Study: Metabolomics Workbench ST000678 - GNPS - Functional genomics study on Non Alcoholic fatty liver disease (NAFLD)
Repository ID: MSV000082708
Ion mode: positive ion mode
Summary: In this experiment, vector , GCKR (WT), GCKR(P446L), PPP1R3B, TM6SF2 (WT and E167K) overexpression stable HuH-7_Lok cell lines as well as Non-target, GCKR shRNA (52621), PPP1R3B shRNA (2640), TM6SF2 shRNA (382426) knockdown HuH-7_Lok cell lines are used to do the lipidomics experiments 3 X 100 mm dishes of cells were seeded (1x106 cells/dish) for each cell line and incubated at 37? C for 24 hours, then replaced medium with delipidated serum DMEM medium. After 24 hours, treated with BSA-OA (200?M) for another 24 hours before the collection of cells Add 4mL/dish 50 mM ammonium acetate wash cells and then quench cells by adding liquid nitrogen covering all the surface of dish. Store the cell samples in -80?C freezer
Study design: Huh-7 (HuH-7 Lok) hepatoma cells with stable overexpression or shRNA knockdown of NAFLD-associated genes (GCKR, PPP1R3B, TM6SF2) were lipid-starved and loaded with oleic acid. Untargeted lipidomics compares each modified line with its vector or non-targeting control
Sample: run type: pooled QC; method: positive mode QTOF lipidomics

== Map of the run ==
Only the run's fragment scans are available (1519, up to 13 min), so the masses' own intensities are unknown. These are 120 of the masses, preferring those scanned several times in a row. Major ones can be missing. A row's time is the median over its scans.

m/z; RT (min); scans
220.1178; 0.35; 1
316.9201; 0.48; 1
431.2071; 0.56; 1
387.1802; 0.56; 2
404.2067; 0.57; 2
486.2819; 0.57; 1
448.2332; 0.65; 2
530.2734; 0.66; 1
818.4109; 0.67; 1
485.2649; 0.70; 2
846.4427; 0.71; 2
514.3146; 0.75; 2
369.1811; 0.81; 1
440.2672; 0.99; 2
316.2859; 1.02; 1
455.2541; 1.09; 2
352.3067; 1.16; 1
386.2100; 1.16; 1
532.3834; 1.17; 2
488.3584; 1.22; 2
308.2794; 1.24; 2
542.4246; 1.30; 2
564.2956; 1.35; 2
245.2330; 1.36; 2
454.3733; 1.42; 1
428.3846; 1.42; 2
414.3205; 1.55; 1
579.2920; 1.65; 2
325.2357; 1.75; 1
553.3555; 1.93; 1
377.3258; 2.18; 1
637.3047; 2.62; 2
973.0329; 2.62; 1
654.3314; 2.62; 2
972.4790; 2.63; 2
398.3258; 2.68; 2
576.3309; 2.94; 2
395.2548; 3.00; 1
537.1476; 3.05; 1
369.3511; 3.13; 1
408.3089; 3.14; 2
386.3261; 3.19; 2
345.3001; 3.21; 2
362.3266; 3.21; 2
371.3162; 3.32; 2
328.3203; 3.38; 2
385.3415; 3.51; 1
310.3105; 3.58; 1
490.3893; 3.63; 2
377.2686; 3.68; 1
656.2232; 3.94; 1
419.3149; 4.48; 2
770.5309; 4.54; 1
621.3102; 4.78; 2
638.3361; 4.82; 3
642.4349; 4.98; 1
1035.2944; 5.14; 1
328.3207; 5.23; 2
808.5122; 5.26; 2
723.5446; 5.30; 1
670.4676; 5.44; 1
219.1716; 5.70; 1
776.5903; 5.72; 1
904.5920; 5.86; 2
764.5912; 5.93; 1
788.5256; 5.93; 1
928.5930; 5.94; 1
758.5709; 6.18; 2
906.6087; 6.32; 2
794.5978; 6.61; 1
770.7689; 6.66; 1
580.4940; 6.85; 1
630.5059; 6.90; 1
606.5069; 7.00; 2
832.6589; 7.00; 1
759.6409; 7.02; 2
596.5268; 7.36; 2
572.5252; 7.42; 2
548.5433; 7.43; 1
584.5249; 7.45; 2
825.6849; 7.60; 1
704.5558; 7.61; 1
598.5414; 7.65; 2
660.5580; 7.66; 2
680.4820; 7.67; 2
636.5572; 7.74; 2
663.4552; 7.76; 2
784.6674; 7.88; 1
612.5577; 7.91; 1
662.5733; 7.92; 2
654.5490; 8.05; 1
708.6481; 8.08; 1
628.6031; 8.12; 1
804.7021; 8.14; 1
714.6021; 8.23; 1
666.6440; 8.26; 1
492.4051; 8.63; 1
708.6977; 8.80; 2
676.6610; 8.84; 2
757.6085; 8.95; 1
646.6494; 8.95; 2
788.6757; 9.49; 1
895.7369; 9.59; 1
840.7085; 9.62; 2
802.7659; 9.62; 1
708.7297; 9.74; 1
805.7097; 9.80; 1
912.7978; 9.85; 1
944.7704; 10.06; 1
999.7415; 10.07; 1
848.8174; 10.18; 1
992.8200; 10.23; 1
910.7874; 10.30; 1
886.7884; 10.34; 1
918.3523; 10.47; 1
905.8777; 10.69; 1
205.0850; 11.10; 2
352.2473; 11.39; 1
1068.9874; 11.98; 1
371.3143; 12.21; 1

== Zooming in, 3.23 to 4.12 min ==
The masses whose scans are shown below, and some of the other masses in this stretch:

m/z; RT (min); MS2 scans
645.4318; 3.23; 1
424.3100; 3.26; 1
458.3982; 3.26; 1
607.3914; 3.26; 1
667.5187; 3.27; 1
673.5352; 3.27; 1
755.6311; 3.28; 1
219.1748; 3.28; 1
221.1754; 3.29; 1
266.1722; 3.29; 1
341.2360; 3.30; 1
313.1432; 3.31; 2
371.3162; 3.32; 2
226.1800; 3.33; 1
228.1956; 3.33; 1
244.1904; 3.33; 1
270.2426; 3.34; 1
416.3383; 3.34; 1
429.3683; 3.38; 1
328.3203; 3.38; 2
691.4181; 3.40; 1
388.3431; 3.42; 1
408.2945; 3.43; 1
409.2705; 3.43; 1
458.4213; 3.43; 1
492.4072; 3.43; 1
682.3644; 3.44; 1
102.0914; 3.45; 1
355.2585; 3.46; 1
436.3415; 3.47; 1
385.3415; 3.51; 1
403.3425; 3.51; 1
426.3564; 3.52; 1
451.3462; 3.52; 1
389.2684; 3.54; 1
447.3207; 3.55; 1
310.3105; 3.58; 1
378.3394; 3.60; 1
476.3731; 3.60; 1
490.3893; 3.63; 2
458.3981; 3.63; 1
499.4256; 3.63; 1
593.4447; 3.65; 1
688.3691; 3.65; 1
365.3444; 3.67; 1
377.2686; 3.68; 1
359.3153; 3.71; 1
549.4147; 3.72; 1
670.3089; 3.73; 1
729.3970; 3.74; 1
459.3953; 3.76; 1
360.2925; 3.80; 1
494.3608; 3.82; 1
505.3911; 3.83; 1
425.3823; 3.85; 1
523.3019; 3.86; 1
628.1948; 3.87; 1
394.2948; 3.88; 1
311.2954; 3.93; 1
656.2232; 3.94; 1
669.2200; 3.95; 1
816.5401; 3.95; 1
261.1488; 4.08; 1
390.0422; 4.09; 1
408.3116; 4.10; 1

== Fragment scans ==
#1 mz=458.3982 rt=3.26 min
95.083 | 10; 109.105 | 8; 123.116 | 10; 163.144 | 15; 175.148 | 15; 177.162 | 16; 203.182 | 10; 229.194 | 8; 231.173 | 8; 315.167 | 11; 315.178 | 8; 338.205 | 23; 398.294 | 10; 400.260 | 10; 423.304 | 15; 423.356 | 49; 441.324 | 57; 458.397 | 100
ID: Tentative composition C30H52NO2+.

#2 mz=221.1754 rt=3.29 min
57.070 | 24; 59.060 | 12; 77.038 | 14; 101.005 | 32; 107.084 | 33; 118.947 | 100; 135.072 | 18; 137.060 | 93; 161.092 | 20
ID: Fragments with one fitting formula: 59.060 C2H7N2+, 57.070 C4H9+.

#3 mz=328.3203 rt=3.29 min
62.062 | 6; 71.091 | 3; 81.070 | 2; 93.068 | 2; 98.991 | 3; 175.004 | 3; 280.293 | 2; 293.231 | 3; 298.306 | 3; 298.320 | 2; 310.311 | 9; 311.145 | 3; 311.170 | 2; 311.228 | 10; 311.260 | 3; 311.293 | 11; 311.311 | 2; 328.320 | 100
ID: [M+H]+ of C20H41NO2; a weak lead is NAE 18:0, CCCCCCCCCCCCCCCCCC(=O)NCCO or something close to it.

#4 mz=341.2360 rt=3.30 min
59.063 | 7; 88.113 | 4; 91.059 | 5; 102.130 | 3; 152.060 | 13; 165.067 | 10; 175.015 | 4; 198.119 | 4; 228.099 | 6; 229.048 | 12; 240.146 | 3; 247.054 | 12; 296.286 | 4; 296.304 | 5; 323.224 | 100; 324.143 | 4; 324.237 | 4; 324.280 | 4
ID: Losses from the precursor: H2O to 323.224. Candidate ion formulas, none certain: C18H34N2O2P+ 0.11.

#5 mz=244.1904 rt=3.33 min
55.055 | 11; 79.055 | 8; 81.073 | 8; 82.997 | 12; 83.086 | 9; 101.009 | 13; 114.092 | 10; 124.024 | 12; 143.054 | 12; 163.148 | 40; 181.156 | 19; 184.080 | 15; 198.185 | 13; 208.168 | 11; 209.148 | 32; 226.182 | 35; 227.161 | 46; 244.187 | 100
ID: Losses from the precursor: 2 H2O to 208.168, CH2O2 to 198.185. Fragments with one fitting formula: 83.086 C6H11+, 55.055 C4H7+.

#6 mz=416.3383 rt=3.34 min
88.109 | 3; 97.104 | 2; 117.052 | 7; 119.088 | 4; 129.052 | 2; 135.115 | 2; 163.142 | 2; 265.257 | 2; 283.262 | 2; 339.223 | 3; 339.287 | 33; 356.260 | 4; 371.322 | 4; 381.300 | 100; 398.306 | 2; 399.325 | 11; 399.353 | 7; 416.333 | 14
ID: Losses from the precursor: H2O + NH3 to 381.300. Candidate ion formulas, none certain: C23H46NO5+ 0.58. Assuming C23H46NO5+: assigned product ions: 381.300 C23H41O4+, 339.287 C21H39O3+.

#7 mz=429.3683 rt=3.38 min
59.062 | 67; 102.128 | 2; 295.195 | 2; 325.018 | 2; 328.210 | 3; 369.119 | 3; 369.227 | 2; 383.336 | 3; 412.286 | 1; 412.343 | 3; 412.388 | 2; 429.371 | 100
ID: Ion formula C24H49N2O4+; adduct and structure open. This ion alone may not settle the call.

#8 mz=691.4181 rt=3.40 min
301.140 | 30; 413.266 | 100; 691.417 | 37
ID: Ion formula C40H60NaO8+; adduct and structure open. This scan alone may not settle the call.
Fragment ions:
- m/z 691.417 C40H60NaO8+ (precursor)
- m/z 301.140 C16H22NaO4+

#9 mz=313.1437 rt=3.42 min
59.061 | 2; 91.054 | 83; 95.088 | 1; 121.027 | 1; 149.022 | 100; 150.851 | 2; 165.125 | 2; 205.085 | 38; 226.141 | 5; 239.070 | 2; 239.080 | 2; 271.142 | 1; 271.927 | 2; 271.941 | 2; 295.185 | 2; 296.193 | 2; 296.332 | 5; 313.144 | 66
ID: [M+H]+ of C19H20O4; probably Benzyl butyl phthalate, CCCCOC(=O)c1ccccc1C(=O)OCc1ccccc1 or a near isomer. Class: Benzene and substituted derivatives.
Fragment ions:
- m/z 313.144 C19H21O4+ (precursor)
- m/z 205.085 C12H13O3+ (C7H8O lost)
- m/z 149.022 C8H5O3+ (C11H16O lost)
- m/z 91.054 C7H7+
Ranked candidates for C19H20O4 [M+H]+:
- Benzyl butyl phthalate, CCCCOC(=O)c1ccccc1C(=O)OCc1ccccc1, p=0.45
- other, p=0.55

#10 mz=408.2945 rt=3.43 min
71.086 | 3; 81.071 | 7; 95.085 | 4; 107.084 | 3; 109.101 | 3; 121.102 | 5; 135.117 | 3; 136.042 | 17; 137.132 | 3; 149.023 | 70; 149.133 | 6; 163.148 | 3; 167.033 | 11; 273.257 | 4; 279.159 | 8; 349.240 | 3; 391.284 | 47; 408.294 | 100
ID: Tentative composition C24H42NO2S+. Some main peaks are unassigned, so the spectrum may be mixed.

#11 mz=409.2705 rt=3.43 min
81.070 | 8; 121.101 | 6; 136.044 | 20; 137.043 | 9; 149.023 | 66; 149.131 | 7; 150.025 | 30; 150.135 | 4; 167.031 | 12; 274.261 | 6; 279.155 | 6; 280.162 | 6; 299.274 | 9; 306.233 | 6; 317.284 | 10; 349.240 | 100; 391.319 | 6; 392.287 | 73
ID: Tentative composition C22H42KO4+. This ion alone may not settle the call.

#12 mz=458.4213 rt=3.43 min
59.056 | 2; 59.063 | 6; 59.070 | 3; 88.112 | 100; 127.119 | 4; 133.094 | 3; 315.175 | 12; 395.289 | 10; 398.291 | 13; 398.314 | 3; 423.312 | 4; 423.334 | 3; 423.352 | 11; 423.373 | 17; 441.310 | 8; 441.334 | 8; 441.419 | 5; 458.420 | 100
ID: Fragments with one fitting formula: 88.112 C5H14N+. Candidate ion formulas, none certain: C27H56NO4+ 0.24.

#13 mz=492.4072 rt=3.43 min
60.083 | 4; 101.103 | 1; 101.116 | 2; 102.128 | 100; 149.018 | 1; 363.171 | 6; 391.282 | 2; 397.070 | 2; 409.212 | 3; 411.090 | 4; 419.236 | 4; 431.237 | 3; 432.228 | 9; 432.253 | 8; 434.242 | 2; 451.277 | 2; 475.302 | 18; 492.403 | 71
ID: Tentative composition C30H54NO4+. This scan alone may not settle the call.

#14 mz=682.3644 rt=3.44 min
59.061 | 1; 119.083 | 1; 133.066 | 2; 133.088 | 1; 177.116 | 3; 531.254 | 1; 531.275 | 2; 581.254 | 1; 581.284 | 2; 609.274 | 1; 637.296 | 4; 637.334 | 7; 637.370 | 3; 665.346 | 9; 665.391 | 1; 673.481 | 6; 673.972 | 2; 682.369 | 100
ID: Fragments with one fitting formula: 59.061 C2H7N2+.

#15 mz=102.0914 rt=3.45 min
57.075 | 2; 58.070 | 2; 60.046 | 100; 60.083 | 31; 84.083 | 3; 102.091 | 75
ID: Tentative composition C5H12NO+.

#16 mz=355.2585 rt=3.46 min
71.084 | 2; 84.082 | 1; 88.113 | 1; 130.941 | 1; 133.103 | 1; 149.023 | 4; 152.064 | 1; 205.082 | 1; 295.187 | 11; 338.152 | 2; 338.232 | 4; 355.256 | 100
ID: Losses from the precursor: NH3 to 338.232. Fragments with one fitting formula: 88.113 C5H14N+, 84.082 C5H10N+, 71.084 C5H11+. Candidate ion formulas, none certain: C17H36N2NaO4+ 0.09.

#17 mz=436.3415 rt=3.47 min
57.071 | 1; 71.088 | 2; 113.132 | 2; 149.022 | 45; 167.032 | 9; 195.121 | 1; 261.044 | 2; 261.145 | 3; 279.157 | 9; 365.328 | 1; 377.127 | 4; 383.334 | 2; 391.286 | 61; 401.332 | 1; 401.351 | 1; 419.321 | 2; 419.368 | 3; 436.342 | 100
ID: Ion C26H46NO4+, likely [M+NH4]+ of C26H42O4; structure open. This scan alone may not settle the call.
Fragment ions:
- m/z 436.342 C26H46NO4+ (precursor)
- m/z 391.286 C24H39O4+ (C2H7N lost)
- m/z 279.157 C16H23O4+ (C10H23N lost)
- m/z 149.022 C8H5O3+

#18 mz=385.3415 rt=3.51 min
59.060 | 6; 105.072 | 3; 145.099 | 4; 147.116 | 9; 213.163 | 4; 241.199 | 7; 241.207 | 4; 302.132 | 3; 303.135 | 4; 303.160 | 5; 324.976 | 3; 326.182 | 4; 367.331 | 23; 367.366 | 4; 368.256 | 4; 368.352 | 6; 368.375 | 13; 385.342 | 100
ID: Losses from the precursor: H2O to 367.331. Fragments with one fitting formula: 59.060 C2H7N2+.

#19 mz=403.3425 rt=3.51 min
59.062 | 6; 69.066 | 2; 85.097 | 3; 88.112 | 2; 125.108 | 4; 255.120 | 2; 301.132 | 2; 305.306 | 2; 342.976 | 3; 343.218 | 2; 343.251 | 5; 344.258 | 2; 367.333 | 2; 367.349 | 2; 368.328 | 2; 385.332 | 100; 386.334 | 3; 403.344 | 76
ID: Ion C23H47O5+, likely [M+H]+ of C23H46O5; structure open. This scan alone may not settle the call.
Fragment ions:
- m/z 403.344 C23H47O5+ (precursor)
- m/z 385.332 C23H45O4+ (H2O lost)
Ranked candidates for C23H46O5 [M+H]+:
- [3-hydroxy-2,2-bis(hydroxymethyl)propyl] octadecanoate, CCCCCCCCCCCCCCCCCC(=O)OCC(CO)(CO)CO, p=0.17
- [2-hydroxy-3-(2-hydroxyethoxy)propyl] octadecanoate, CCCCCCCCCCCCCCCCCC(=O)OCC(O)COCCO, p=0.04
- CC(C)CCCCCCCCCCCCCCC(=O)OCC(CO)(CO)CO, p=0.04
- other, p=0.75

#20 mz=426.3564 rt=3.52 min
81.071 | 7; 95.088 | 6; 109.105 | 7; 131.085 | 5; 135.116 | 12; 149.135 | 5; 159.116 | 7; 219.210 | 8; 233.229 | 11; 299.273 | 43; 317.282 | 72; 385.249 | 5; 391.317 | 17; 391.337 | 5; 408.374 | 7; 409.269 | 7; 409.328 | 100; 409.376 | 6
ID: A weak lead: MG 22:3, C25H44O4, [M+NH4]+.
Fragment ions:
- m/z 409.328 C25H45O4+ (NH3 lost)
- m/z 317.282 C22H37O+
- m/z 299.273 C22H35+
- m/z 219.210 C16H27+
- m/z 159.116 C12H15+
- m/z 135.116 C10H15+
- m/z 131.085 C10H11+
- m/z 81.071 C6H9+

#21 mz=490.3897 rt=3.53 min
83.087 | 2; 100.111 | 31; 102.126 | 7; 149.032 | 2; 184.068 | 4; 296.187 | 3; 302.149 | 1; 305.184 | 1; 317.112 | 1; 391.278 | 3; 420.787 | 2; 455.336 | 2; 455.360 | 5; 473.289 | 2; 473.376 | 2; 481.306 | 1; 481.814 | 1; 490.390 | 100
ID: Tentative composition C30H52NO4+. This scan alone may not settle the call.
Fragment ions:
- m/z 490.390 C30H52NO4+ (precursor)
- m/z 296.187 C16H26NO4+ (C14H26 lost)
- m/z 100.111 C6H14N+

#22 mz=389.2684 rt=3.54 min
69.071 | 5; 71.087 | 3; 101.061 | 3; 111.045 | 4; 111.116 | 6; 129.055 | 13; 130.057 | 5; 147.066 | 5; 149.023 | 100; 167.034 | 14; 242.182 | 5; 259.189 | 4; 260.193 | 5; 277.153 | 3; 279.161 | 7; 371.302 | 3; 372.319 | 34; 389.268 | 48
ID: [M+H]+ of C24H36O4; a weak lead is 2-O-(2-cyclohexylethyl) 1-O-octyl benzene-1,2-dicarboxylate, CCCCCCCCOC(=O)c1ccccc1C(=O)OCCC1CCCCC1 or something close to it.
Fragment ions:
- m/z 389.268 C24H37O4+ (precursor)
- m/z 279.161 C16H23O4+ (C8H14 lost)
- m/z 167.034 C8H7O4+
- m/z 149.023 C8H5O3+
- m/z 147.066 C6H11O4+
- m/z 129.055 C6H9O3+
- m/z 111.116 C8H15+
- m/z 69.071 C5H9+
Ranked candidates for C24H36O4 [M+H]+:
- 2-O-(2-cyclohexylethyl) 1-O-octyl benzene-1,2-dicarboxylate, CCCCCCCCOC(=O)c1ccccc1C(=O)OCCC1CCCCC1, p=0.14
- 2-[(E)-hexadec-7-enoxy]carbonylbenzoic acid, CCCCCCCCC=CCCCCCCOC(=O)c1ccccc1C(=O)O, p=0.11
- other, p=0.75

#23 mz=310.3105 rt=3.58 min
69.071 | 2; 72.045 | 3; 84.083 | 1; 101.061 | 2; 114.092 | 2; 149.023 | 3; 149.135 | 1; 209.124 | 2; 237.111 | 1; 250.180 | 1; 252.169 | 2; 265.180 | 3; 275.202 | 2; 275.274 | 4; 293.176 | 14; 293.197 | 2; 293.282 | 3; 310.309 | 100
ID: Tentative composition C20H40NO+.

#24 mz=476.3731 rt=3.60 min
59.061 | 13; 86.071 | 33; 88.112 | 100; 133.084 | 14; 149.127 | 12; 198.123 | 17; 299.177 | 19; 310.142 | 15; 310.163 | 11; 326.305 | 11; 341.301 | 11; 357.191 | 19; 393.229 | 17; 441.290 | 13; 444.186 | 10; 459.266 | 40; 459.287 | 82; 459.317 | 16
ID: Tentative composition C29H50NO4+.

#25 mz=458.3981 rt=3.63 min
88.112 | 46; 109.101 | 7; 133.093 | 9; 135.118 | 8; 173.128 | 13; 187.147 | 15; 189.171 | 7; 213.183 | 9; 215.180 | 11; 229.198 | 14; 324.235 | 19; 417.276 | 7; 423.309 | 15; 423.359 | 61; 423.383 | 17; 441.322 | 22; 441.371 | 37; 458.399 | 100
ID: Tentative composition C30H52NO2+.
Fragment ions:
- m/z 458.399 C30H52NO2+ (precursor)
- m/z 441.371 C30H49O2+ (NH3 lost)
- m/z 423.359 C30H47O+ (H2O + NH3 lost)
- m/z 215.180 C16H23+
- m/z 213.183 C13H25O2+
- m/z 187.147 C14H19+
- m/z 135.118 C10H15+
- m/z 109.101 C8H13+
- m/z 88.112 C5H14N+

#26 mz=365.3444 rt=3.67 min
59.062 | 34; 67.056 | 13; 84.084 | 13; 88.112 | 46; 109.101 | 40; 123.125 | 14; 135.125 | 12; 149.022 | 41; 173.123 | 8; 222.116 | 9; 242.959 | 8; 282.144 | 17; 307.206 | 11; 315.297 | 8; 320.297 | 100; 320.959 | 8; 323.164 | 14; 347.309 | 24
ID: Tentative composition C24H45O2+. This scan alone may not settle the call.

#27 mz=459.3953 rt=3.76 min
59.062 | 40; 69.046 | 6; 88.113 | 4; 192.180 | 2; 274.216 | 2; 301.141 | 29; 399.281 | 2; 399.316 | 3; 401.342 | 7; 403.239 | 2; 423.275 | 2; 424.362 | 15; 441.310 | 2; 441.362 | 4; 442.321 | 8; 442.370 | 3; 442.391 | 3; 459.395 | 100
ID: Fragments with one fitting formula: 88.113 C5H14N+, 69.046 C3H5N2+.

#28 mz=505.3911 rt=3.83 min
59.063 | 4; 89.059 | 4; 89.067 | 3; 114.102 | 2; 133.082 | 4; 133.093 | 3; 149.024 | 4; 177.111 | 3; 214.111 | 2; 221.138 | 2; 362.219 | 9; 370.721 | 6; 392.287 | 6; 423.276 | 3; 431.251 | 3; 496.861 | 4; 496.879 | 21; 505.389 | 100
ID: Fragments with one fitting formula: 89.059 C4H9O2+.

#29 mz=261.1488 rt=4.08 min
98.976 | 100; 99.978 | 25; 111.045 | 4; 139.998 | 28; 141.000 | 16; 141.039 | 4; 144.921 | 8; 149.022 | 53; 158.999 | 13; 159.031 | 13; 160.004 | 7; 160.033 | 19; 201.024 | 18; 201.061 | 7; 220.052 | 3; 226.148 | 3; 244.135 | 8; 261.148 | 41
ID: Tentative composition C16H21O3+.

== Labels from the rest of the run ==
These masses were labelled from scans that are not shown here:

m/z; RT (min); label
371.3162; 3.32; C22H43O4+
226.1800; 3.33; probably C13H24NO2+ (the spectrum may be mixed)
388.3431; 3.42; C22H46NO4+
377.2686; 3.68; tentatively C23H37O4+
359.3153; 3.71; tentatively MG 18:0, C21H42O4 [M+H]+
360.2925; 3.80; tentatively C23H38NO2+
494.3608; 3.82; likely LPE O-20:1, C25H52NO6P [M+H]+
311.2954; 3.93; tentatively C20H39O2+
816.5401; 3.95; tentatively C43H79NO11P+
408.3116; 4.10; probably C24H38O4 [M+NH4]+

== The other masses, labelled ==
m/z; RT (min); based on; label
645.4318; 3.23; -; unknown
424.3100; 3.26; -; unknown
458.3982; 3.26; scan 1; tentatively C30H52NO2+
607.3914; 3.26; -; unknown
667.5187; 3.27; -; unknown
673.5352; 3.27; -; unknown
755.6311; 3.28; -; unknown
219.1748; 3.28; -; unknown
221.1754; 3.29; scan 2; unknown
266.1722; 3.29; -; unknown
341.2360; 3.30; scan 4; unknown
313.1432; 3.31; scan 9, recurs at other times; likely Benzyl butyl phthalate or an isomer, C19H20O4 [M+H]+, usually a lab contaminant (perhaps background, or a peak's tail)
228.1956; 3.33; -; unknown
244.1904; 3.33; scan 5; unknown
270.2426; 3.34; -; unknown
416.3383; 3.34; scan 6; unknown
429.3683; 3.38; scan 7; probably C24H49N2O4+
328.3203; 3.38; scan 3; tentatively NAE 18:0 or an isomer, C20H41NO2 [M+H]+
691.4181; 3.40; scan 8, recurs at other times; probably C40H60NaO8+ (perhaps background, or a peak's tail)
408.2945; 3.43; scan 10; tentatively C24H42NO2S+ (the spectrum may be mixed)
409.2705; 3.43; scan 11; tentatively C22H42KO4+
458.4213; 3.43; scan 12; unknown
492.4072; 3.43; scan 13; tentatively C30H54NO4+
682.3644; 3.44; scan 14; unknown
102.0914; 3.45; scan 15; tentatively C5H12NO+
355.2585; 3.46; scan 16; unknown
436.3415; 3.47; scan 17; probably C26H42O4 [M+NH4]+
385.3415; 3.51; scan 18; unknown
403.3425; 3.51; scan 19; probably C23H46O5 [M+H]+
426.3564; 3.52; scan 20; tentatively MG 22:3, C25H44O4 [M+NH4]+
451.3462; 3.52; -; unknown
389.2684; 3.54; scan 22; tentatively 2-O-(2-cyclohexylethyl) 1-O-octyl benzene-1,2-dicarboxylate or an isomer, C24H36O4 [M+H]+, usually a lab contaminant
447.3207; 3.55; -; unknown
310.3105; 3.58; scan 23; tentatively C20H40NO+
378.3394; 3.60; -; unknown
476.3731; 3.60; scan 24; tentatively C29H50NO4+
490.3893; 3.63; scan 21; tentatively C30H52NO4+
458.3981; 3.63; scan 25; tentatively C30H52NO2+
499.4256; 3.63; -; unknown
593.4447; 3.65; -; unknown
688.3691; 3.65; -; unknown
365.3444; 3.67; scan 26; tentatively C24H45O2+
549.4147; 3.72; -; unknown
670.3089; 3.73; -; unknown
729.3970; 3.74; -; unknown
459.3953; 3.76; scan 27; unknown
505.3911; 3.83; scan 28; unknown
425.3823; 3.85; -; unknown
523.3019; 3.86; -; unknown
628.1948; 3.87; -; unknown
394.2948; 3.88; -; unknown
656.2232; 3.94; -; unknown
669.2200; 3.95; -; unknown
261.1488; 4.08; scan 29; tentatively C16H21O3+
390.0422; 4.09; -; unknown